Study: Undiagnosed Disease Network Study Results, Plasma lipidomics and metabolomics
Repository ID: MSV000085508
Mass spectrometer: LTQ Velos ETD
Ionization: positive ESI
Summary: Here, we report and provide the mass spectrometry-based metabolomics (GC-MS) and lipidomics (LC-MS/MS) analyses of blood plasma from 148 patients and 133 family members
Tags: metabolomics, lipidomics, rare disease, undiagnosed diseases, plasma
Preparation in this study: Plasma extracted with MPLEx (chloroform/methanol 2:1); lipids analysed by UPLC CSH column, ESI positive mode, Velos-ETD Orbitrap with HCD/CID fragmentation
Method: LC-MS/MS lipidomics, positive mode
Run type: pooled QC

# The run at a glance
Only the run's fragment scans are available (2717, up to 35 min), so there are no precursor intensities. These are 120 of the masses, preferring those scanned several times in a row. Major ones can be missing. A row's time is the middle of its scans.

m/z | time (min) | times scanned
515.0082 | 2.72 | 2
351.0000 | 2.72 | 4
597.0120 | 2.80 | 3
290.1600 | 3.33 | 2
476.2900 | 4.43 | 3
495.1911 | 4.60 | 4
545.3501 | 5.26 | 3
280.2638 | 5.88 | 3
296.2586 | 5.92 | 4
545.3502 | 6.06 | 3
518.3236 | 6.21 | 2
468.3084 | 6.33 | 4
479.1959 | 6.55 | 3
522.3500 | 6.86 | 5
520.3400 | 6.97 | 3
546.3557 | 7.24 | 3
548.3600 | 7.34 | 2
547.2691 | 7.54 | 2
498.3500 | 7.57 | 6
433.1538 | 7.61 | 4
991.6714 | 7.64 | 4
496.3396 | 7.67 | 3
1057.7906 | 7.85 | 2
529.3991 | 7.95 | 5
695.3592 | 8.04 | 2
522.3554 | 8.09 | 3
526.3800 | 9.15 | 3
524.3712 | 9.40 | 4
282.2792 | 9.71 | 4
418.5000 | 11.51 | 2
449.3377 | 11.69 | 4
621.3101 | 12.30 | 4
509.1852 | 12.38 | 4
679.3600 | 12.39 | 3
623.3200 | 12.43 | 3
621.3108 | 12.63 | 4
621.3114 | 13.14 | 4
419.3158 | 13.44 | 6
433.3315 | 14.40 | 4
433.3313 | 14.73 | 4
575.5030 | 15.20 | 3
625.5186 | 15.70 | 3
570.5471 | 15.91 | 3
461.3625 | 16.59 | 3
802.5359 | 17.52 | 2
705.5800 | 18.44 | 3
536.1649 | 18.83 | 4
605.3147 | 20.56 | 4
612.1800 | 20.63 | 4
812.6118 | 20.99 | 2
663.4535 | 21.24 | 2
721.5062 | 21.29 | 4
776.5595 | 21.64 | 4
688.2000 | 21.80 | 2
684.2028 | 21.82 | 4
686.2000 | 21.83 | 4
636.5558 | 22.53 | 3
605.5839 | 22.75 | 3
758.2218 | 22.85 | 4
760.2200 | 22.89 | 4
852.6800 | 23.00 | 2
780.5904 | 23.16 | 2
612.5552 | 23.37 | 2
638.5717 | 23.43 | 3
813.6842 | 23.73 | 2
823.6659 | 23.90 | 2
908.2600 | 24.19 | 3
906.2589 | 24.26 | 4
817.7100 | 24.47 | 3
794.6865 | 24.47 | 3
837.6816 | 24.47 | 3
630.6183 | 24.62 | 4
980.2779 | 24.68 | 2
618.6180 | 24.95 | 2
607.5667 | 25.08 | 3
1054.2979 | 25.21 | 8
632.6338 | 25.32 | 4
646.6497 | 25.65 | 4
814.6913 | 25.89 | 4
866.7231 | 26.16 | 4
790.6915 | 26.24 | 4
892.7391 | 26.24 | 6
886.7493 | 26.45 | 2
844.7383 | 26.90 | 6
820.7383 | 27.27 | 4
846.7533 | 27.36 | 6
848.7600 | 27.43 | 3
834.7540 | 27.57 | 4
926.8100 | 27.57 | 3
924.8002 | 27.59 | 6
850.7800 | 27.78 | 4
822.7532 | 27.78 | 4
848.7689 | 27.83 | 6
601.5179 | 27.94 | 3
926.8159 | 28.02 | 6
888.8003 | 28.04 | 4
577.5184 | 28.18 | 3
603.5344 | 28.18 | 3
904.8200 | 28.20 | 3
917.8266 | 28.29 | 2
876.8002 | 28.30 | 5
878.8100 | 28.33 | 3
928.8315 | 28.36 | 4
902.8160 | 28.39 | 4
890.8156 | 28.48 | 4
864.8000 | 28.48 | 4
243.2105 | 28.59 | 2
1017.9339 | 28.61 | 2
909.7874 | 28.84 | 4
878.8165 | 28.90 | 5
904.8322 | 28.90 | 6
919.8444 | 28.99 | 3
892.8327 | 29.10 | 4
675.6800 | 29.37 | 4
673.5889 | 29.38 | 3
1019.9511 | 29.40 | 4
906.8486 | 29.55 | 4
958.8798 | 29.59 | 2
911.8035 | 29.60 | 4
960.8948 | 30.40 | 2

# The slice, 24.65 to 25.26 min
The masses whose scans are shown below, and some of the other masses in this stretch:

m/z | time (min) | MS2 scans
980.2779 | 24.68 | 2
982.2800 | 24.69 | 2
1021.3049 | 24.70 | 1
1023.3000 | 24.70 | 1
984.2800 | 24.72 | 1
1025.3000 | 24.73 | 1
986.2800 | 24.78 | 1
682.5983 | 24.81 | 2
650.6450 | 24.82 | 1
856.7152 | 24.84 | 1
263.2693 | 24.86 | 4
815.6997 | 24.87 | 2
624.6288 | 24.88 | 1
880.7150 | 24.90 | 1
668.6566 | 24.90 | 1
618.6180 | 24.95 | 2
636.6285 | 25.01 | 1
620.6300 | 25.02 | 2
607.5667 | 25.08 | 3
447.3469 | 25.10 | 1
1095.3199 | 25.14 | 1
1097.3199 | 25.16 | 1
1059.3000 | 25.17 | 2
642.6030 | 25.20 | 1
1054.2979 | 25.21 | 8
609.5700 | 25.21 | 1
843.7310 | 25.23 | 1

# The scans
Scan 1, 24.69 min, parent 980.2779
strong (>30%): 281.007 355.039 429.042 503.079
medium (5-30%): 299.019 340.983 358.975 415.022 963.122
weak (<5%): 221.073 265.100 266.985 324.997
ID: Likely siloxane background ion. This scan alone may not settle the call. Estimated probability 0.93.

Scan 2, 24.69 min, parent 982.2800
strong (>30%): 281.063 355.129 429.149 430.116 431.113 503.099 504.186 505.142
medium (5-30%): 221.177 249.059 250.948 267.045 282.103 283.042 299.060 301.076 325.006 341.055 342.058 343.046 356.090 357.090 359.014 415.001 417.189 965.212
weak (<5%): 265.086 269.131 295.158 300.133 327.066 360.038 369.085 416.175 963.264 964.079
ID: Ion formula probably C43H52NO25+. This scan alone may not settle the call. Estimated probability 0.75.
Assigned peaks:
  282.103 = C21H14O+•
  299.060 = C9H15O11+
  301.076 = C9H17O11+
  327.066 = C21H11O4+
  343.046 = C17H11O8+
  356.090 = C22H14NO4+
  415.001 = C11H11O17+
  429.149 = C30H21O3+
  431.113 = C25H19O7+
  503.099 = C27H19O10+
  504.186 = C25H30NO10+

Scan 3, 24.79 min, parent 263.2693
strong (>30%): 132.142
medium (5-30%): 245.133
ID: Ion formula probably C14H35N2O2+. This scan alone may not settle the call. Some main peaks are unassigned, so the spectrum may be mixed.

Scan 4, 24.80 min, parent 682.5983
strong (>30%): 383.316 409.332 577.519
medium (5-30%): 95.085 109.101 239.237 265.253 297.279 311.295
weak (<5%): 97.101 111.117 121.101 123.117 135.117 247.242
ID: triacylglycerol; TG 38:1; C41H76O6; [M+NH4]+. Sum composition; the individual chains are not resolved.
Assigned peaks:
  95.085 = C7H11+
  97.101 = C7H13+
  109.101 = C8H13+
  121.101 = C9H13+
  123.117 = C9H15+
  135.117 = C10H15+
  239.237 = C16H31O+
  247.242 = C18H31+
  265.253 = C18H33O+
  297.279 = C19H37O2+
  311.295 = C20H39O2+
  383.316 = C23H43O4+
  409.332 = C25H45O4+
  577.519 = C37H69O4+

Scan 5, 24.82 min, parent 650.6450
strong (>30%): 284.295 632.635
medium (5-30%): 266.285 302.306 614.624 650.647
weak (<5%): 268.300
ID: Tentatively the lipid Cer 42:1;O2 (C42H83NO3, [M+H]+). Estimated probability 0.67.
Assigned peaks:
  266.285 = C18H36N+
  284.295 = C18H38NO+
  302.306 = C18H40NO2+
  614.624 = C42H80NO+ loss of 2 H2O
  632.635 = C42H82NO2+ loss of H2O
  650.647 = C42H84NO3+ (precursor)

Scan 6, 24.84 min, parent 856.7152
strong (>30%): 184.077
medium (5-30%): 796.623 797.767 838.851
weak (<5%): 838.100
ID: The ion is C50H99NO7P+. This scan alone may not settle the call.

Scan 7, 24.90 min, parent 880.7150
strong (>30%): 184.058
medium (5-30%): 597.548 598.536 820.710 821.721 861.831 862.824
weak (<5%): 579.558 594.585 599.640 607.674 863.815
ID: Ion formula probably C52H99NO7P+. This scan alone may not settle the call.

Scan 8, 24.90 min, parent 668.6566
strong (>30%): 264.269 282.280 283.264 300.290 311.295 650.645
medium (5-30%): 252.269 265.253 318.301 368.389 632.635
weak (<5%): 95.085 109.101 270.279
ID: Likely the lipid Cer 42:0;O3 (C42H85NO4, [M+H]+). Estimated probability 0.75.
Assigned peaks:
  95.085 = C7H11+
  252.269 = C17H34N+
  264.269 = C18H34N+
  265.253 = C18H33O+
  282.280 = C18H36NO+
  283.264 = C18H35O2+
  300.290 = C18H38NO2+
  311.295 = C20H39O2+
  318.301 = C18H40NO3+
  368.389 = C24H50NO+
  632.635 = C42H82NO2+ loss of 2 H2O
  650.645 = C42H84NO3+ loss of H2O

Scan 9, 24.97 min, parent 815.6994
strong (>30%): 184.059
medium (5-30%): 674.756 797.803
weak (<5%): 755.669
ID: Ion formula probably C47H96N2O6P+.

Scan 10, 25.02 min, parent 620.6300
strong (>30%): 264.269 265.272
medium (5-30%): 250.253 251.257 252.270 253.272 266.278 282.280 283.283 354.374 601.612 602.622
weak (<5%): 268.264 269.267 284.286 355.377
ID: Likely inorganic or metal-containing ion. This scan alone may not settle the call. Estimated probability 0.78.

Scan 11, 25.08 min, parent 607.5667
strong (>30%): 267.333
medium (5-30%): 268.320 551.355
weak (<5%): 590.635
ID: The ion is C39H75O4+. This scan alone may not settle the call.

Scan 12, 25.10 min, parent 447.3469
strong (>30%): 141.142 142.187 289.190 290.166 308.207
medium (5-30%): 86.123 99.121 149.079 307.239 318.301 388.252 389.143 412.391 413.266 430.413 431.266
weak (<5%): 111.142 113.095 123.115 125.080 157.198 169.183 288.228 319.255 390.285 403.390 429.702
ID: Ion formula probably C28H47O4+. This scan alone may not settle the call. Some main peaks are unassigned, so the spectrum may be mixed.

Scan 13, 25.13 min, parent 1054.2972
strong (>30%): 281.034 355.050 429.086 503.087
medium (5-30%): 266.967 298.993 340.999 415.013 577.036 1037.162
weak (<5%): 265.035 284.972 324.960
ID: Likely siloxane background ion. This scan alone may not settle the call. Estimated probability 0.93.

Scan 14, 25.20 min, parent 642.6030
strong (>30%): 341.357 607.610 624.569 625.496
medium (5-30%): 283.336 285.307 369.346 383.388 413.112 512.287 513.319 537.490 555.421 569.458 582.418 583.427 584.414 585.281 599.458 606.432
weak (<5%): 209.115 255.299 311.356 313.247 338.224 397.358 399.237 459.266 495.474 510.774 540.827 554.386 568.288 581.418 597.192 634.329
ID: Ion formula probably C39H80NO5+.

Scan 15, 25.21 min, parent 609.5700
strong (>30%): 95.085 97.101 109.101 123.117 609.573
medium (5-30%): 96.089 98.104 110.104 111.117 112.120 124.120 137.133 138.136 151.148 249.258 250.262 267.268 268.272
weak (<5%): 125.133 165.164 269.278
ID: By mass alone: 151.148 C11H19+, 137.133 C10H17+, 123.117 C9H15+, 111.117 C8H15+, 109.101 C8H13+, 97.101 C7H13+, 95.085 C7H11+. Formula candidates: C41H73N2O+ 0.14.

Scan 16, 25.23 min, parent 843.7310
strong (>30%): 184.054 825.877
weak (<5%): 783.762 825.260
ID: Ion formula probably C49H100N2O6P+. This scan alone may not settle the call.

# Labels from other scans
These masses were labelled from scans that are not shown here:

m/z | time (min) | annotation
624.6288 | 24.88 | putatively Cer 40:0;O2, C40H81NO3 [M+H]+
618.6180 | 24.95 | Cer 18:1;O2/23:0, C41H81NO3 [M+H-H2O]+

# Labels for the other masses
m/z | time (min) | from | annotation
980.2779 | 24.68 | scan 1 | probably a siloxane background ion
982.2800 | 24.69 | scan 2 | tentatively C43H52NO25+
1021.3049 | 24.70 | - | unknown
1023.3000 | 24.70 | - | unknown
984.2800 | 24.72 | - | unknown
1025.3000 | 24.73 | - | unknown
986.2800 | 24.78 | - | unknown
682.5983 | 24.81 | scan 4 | TG 38:1, C41H76O6 [M+NH4]+
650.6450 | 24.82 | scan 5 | tentatively Cer 42:1;O2, C42H83NO3 [M+H]+
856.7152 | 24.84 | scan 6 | probably C50H99NO7P+
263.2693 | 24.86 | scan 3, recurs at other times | tentatively C14H35N2O2+ (the spectrum may be mixed) (perhaps background, or a peak's tail)
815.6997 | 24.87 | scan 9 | tentatively C47H96N2O6P+
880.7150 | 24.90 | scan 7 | tentatively C52H99NO7P+
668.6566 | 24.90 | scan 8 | likely Cer 42:0;O3, C42H85NO4 [M+H]+
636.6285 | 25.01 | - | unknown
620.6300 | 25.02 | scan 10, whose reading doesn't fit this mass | unknown
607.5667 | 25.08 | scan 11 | probably C39H75O4+
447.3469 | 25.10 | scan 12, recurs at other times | tentatively C28H47O4+ (the spectrum may be mixed) (perhaps background, or a peak's tail)
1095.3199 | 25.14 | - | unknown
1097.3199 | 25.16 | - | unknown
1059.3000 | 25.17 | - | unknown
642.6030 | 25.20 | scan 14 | tentatively C39H80NO5+
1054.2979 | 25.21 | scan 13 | probably a siloxane background ion
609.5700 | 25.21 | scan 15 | unknown
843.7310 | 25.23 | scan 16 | tentatively C49H100N2O6P+